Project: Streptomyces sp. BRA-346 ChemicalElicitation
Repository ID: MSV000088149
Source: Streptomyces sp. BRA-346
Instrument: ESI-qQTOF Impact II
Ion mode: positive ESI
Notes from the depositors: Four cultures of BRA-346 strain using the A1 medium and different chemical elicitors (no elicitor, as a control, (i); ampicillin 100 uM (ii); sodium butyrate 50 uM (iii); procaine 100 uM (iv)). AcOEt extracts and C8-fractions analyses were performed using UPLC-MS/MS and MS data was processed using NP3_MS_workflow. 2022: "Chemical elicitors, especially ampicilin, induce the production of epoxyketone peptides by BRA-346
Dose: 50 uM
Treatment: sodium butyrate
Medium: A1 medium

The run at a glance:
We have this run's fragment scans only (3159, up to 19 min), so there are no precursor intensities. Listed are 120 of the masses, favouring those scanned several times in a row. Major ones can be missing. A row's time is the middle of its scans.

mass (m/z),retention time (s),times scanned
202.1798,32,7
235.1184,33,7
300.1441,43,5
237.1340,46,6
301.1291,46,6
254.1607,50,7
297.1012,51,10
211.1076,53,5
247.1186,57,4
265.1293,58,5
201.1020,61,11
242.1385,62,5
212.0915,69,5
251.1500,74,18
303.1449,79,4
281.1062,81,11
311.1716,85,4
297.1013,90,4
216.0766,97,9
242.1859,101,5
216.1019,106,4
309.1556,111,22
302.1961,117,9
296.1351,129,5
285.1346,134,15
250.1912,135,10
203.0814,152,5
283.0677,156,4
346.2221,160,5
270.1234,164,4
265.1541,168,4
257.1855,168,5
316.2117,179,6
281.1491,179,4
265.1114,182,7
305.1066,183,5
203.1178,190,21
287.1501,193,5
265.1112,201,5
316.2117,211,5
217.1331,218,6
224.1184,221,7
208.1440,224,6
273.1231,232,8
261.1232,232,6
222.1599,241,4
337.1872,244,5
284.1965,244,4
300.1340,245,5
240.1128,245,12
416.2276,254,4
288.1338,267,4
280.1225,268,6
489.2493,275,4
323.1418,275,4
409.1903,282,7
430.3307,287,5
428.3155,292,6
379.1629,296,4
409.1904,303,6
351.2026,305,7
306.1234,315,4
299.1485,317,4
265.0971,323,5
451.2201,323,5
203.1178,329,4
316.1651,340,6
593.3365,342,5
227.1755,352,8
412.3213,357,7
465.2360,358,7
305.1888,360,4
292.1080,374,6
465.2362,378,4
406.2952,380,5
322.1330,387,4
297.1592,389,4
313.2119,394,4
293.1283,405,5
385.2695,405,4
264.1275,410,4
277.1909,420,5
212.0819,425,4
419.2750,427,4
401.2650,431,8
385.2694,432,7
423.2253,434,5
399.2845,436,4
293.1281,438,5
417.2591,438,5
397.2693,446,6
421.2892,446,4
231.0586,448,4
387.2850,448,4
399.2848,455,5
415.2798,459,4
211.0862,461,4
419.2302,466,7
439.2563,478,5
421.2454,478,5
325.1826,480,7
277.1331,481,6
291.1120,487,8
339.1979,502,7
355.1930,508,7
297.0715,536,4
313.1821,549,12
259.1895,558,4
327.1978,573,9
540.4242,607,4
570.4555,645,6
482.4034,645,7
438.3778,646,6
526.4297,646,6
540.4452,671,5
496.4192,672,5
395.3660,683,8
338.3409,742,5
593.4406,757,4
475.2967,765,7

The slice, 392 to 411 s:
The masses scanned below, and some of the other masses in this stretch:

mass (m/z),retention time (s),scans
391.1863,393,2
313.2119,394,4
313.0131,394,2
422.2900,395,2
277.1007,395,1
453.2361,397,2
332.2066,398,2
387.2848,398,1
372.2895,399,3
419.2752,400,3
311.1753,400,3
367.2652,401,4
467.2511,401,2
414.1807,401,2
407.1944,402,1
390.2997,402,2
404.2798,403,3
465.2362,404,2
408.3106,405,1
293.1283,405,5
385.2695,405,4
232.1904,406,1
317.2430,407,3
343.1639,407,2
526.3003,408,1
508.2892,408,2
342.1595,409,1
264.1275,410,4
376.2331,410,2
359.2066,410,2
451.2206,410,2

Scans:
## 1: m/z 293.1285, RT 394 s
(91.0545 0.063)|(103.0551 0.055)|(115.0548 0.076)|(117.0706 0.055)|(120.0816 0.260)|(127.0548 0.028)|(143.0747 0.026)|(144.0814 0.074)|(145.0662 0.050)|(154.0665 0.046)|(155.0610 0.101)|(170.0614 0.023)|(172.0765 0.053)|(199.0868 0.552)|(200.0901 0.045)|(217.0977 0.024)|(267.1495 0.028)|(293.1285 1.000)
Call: [M+H]+ of C18H16N2O2; a weak lead is 4-({5-[(4-hydroxyphenyl)methyl]pyrazin-2-yl}methyl)phenol, Oc1ccc(Cc2cnc(Cc3ccc(O)cc3)cn2)cc1 or something close to it. Confidence 0.52. Class: Phenols.
Chance of each structure for C18H16N2O2 [M+H]+:
4-({5-[(4-hydroxyphenyl)methyl]pyrazin-2-yl}methyl)phenol, Oc1ccc(Cc2cnc(Cc3ccc(O)cc3)cn2)cc1 (32%)
Lentzeacin C, Oc1ccc(Cc2cncc(Cc3ccc(O)cc3)n2)cc1 (4%)
something else (64%)

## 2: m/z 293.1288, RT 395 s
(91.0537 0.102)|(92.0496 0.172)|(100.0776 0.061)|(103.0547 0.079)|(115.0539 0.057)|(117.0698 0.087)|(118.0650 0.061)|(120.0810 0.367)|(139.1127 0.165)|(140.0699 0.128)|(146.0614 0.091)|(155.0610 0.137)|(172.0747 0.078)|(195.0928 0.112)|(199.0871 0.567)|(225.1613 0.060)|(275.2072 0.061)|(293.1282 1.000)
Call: Peaks explained: 199.0871 C12H11N2O+, 155.0610 C10H7N2+, 120.0810 C8H10N+, 92.0496 C6H6N+. Ion formula probably C18H17N2O2+. Confidence 0.59.

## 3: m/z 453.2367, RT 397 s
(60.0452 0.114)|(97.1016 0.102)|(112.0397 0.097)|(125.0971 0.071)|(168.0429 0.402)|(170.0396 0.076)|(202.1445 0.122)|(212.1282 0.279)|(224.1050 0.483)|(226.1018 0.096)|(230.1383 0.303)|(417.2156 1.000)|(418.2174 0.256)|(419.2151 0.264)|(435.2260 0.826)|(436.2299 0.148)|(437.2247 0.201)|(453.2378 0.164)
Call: Neutral losses: H2O to 435.2260, 2 H2O to 417.2156. Low-mass fragments fit 112.0397 C5H6NO2+, 97.1016 C7H13+, 60.0452 C2H6NO+. Formula: undetermined. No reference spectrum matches.

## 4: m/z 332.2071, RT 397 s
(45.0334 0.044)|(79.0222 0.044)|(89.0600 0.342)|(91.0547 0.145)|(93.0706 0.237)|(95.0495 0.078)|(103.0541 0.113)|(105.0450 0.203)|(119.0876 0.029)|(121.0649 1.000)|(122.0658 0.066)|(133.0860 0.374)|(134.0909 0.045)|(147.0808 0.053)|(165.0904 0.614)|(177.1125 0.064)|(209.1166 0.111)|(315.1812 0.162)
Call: Neutral losses: NH3 to 315.1812. [M+NH4]+ of C16H26O6, probably 2-[2-[2-[2-(2-phenoxyethoxy)ethoxy]ethoxy]ethoxy]ethanol, OCCOCCOCCOCCOCCOc1ccccc1. Confidence 0.75. Class: Phenol ethers.
Chance of each structure for C16H26O6 [M+NH4]+:
2-[2-[2-[2-(2-phenoxyethoxy)ethoxy]ethoxy]ethoxy]ethanol, OCCOCCOCCOCCOCCOc1ccccc1 (75%)
something else (25%)

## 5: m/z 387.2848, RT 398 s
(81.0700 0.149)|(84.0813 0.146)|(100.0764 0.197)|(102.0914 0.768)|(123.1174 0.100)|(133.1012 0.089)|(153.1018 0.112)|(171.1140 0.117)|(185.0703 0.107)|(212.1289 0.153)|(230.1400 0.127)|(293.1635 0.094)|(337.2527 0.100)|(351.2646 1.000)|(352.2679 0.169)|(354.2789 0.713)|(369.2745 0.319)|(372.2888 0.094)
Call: Fragment formulas: 369.2745 C20H37N2O4+, 351.2646 C20H35N2O3+, 102.0914 C5H12NO+. C20H39N2O5+; most likely C20H38N2O5 as [M+H]+. No structure assigned. Confidence 0.94. Class: Carboxylic acids and derivatives.

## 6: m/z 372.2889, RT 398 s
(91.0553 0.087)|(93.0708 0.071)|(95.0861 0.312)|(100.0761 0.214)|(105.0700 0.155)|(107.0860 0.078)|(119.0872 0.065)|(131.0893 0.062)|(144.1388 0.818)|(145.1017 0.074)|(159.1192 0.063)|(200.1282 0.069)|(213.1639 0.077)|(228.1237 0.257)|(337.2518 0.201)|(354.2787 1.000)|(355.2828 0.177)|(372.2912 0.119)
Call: Composition C24H38NO2+; not identified further. Confidence 0.98.

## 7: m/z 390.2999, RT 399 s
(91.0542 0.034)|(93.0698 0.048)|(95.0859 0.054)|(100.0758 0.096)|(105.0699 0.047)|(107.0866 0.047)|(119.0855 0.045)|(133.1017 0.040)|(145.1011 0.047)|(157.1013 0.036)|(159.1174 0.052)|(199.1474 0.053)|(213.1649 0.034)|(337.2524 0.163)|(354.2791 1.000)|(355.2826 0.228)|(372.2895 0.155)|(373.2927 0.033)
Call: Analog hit: cholic acid | CC(CCC(=O)O)C1CCC2C3C(O)CC4CC(O)CCC4(C)C3CC(O)C12C | [M+H-H2O]+ | delta -0.9840 | +HN -O. That gives C24H40NO3+. Most simply O replaced by NH (such as acid to amide), position undetermined. Treat the relationship as a lead only.

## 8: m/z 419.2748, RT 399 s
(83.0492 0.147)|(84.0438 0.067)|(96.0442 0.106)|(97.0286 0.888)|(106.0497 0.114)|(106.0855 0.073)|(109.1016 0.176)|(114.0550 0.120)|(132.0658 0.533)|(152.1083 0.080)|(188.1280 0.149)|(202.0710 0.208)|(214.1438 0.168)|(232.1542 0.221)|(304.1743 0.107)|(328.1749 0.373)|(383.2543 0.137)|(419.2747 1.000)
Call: Neutral losses: 2 H2O to 383.2543. Fragments: 232.1542 C11H22NO4+, 202.0710 C8H12NO5+, 132.0658 C5H10NO3+, 97.0286 C5H5O2+. C20H39N2O7+; most likely C20H38N2O7 as [M+H]+. No structure assigned. Confidence 0.86.

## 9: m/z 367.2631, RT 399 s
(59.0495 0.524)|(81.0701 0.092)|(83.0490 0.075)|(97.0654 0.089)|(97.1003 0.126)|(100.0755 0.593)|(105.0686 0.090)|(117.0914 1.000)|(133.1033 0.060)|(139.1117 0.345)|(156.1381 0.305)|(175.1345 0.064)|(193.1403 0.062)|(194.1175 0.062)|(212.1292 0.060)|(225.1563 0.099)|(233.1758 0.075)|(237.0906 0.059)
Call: Low-mass fragments fit 117.0914 C6H13O2+, 97.1003 C7H13+, 97.0654 C6H9O+, 81.0701 C6H9+, 59.0495 C3H7O+. Formula: undetermined. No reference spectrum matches.

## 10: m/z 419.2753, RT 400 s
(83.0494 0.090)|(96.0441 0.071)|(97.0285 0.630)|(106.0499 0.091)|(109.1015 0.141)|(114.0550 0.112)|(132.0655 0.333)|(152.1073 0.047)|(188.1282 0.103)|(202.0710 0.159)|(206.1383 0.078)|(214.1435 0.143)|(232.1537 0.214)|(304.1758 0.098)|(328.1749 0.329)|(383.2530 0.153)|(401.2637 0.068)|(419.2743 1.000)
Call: Neutral losses: H2O to 401.2637, 2 H2O to 383.2530. C20H39N2O7+; most likely C20H38N2O7 as [M+H]+. No structure assigned. Confidence 0.86.

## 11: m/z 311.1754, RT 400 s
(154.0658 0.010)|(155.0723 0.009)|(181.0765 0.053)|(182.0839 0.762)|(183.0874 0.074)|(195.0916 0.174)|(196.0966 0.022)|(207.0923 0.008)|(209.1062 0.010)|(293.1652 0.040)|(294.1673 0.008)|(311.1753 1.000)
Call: C19H23N2O2+; most likely C19H22N2O2 as [M+H]+. No structure assigned. Confidence 0.98.
Chance of each structure for C19H22N2O2 [M+H]+:
O=C(O)CCCCCCCc1nccc2c1[nH]c1ccccc12 (in silico) (17%)
something else (83%)

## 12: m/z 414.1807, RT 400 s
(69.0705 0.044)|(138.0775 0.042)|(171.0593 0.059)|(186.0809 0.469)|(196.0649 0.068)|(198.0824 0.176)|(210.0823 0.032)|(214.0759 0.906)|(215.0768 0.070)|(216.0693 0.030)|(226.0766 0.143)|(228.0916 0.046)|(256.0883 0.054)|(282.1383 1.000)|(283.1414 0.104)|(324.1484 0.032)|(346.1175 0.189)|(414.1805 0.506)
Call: Neutral losses: C5H8 to 346.1175, C5H8O4 to 282.1383. Formula: undetermined. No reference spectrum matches.

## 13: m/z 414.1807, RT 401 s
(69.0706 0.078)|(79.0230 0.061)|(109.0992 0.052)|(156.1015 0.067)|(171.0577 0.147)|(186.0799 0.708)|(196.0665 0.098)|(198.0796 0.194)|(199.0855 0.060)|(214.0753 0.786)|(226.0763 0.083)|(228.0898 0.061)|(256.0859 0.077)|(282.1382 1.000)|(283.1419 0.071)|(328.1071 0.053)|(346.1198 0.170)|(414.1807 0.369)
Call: Neutral losses: C5H8 to 346.1198, C5H8O4 to 282.1382. Low-mass fragments fit 69.0706 C5H9+. Formula: undetermined. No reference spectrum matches.

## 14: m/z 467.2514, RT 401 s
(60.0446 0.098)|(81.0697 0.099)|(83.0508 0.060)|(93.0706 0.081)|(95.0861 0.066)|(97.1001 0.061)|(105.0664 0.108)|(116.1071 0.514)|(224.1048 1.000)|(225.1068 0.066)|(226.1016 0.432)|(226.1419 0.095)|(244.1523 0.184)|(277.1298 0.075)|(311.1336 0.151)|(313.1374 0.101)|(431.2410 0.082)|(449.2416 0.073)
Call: Low-mass fragments fit 116.1071 C6H14NO+, 95.0861 C7H11+, 93.0706 C7H9+, 81.0697 C6H9+, 60.0446 C2H6NO+. Formula: undetermined. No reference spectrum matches.

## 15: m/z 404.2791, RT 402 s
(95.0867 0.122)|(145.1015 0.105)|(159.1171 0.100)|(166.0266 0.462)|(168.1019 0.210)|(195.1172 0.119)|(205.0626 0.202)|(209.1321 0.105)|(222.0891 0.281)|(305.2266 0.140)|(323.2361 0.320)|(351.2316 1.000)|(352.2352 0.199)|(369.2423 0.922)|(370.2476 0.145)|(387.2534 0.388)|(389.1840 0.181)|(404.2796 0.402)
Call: Ion formula probably C24H38NO4+. Confidence 0.90. Class: Steroids and steroid derivatives.

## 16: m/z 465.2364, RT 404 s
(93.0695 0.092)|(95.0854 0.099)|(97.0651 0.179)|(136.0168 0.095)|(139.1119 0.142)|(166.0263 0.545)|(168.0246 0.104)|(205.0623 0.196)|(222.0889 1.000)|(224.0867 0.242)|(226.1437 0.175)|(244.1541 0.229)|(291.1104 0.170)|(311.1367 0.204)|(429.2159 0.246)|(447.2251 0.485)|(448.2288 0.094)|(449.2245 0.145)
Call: Neutral losses: H2O to 447.2251, 2 H2O to 429.2159. Low-mass fragments fit 139.1119 C9H15O+, 97.0651 C6H9O+, 95.0854 C7H11+, 93.0695 C7H9+. Formula: undetermined. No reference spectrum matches.

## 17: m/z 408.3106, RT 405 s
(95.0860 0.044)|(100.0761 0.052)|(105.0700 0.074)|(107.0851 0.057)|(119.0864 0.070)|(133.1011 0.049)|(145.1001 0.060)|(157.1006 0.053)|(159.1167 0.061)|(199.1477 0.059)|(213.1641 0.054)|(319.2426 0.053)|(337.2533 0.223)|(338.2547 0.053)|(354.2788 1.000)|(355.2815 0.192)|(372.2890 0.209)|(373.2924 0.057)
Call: Fragment formulas: 354.2788 C24H36NO+, 337.2533 C24H33O+. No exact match. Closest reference: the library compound, CC(CCC(=O)OCCN)C1CCC2C3C(O)CC4CC(O)CCC4(C)C3CC(O)C12C ([M+H]+ 452.3370), shifted by -44.0262 (-C2H4O). Ion C24H42NO4+, neutral C24H41NO4. Treat the relationship as a lead only.

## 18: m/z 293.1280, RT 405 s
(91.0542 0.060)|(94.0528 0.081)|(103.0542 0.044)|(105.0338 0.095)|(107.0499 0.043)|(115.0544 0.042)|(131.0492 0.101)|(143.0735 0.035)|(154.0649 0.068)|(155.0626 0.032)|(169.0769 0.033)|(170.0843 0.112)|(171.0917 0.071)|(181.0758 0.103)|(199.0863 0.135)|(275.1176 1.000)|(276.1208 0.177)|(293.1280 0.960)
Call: Assigned product ions: 275.1176 C18H15N2O+, 199.0863 C12H11N2O+. C18H17N2O2+; most likely C18H16N2O2 as [M+H]+. No structure assigned. Confidence 0.99.

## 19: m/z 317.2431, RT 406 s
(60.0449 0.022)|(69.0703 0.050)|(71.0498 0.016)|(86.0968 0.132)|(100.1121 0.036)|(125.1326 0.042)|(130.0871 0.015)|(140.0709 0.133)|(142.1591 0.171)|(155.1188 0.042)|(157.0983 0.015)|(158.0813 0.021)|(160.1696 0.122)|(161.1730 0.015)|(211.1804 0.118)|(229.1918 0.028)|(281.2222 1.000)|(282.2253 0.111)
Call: C16H33N2O4+; most likely C16H32N2O4 as [M+H]+. No structure assigned. Confidence 0.99. Class: Carboxylic acids and derivatives.

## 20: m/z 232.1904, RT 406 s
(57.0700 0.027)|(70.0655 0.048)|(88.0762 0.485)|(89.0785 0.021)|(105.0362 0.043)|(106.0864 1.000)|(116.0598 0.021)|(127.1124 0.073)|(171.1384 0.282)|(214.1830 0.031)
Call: [M+H]+ of C12H25NO3, probably N,N-bis(2-hydroxyethyl)octanamide, CCCCCCCC(=O)N(CCO)CCO. Confidence 0.78. Class: Fatty Acyls.
Chance of each structure for C12H25NO3 [M+H]+:
N,N-bis(2-hydroxyethyl)octanamide, CCCCCCCC(=O)N(CCO)CCO (78%)
something else (22%)

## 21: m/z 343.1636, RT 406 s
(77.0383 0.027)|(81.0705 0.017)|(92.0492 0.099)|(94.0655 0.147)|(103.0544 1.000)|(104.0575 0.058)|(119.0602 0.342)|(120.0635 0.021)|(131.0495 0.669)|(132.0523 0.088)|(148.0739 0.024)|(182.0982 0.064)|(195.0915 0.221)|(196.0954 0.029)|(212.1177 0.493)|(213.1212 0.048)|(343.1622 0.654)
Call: [M+H]+ of C22H19N3O; best candidate, uncertain: N-(N,N'-diphenylcarbamimidoyl)-3-phenylprop-2-enamide, O=C(C=Cc1ccccc1)NC(=Nc1ccccc1)Nc1ccccc1. Confidence 0.61. Class: Cinnamic acids and derivatives. The selected precursor is its M+1 isotope peak.

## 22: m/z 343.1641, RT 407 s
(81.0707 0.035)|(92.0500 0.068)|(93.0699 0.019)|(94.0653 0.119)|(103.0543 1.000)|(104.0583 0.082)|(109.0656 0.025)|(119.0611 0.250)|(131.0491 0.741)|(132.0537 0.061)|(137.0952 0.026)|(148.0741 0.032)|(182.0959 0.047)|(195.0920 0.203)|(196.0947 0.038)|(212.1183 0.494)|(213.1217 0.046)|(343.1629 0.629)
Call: Ion formula probably C22H20N3O+. The selected precursor is its M+1 isotope peak. Confidence 0.69.

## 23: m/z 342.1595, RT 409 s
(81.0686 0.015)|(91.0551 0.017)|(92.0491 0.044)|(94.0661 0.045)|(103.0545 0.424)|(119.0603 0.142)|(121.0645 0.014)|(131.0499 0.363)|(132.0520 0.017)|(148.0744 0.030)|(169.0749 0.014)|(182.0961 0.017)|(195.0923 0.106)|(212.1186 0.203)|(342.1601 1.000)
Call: [M+H]+ of C22H19N3O, probably N-(N,N'-diphenylcarbamimidoyl)-3-phenylprop-2-enamide, O=C(C=Cc1ccccc1)NC(=Nc1ccccc1)Nc1ccccc1. Confidence 0.72. Class: Cinnamic acids and derivatives.
Chance of each structure for C22H19N3O [M+H]+:
N-(N,N'-diphenylcarbamimidoyl)-3-phenylprop-2-enamide, O=C(C=Cc1ccccc1)NC(=Nc1ccccc1)Nc1ccccc1 (72%)
something else (28%)

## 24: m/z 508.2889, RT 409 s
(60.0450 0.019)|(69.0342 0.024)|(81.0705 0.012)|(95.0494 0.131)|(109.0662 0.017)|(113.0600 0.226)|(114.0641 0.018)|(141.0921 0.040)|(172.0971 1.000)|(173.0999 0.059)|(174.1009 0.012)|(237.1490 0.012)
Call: Ion formula probably C27H42NO8+. Confidence 0.72.

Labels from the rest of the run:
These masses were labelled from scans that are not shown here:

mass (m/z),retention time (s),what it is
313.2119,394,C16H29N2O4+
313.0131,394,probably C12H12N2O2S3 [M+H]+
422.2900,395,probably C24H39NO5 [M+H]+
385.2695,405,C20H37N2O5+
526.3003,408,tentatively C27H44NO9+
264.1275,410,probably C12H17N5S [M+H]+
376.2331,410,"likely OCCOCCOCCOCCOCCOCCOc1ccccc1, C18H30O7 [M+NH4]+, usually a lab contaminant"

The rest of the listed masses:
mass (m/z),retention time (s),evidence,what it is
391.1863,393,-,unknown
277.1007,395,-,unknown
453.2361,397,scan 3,unknown
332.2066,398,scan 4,"likely 2-[2-[2-[2-(2-phenoxyethoxy)ethoxy]ethoxy]ethoxy]ethanol, C16H26O6 [M+NH4]+, usually a lab contaminant"
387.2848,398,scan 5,probably C20H38N2O5 [M+H]+
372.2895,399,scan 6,C24H38NO2+
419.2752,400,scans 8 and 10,probably C20H38N2O7 [M+H]+
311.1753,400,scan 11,probably C19H22N2O2 [M+H]+
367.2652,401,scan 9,unknown
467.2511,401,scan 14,unknown
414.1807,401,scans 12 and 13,unknown
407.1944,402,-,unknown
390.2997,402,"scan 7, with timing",probably [M+H-H2O]+ of the molecule that gives 408.3106 (C24H41NO4)
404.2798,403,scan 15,tentatively C24H38NO4+
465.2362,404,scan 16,unknown
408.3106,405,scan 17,probably C24H41NO4 [M+H]+
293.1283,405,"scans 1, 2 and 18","tentatively 4-({5-[(4-hydroxyphenyl)methyl]pyrazin-2-yl}methyl)phenol or an isomer, C18H16N2O2 [M+H]+"
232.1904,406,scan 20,"likely N,N-bis(2-hydroxyethyl)octanamide, C12H25NO3 [M+H]+, usually a lab contaminant"
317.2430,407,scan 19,probably C16H32N2O4 [M+H]+
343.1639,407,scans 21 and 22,perhaps an isotope peak of C22H20N3O+
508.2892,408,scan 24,tentatively C27H42NO8+
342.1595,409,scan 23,"likely N-(N,N'-diphenylcarbamimidoyl)-3-phenylprop-2-enamide, C22H19N3O [M+H]+"
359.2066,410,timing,"probably [M+H]+ of the molecule that gives 376.2331 (likely OCCOCCOCCOCCOCCOCCOc1ccccc1), usually a lab contaminant"
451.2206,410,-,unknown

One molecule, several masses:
- At 405 s, 2 masses probably come from one molecule, C24H41NO4: 408.3106 [M+H]+ and 390.2997 [M+H-H2O]+.
- At 410 s, 2 masses probably come from one molecule, likely OCCOCCOCCOCCOCCOCCOc1ccccc1 (C18H30O7), usually a lab contaminant: 376.2331 [M+NH4]+ and 359.2066 [M+H]+.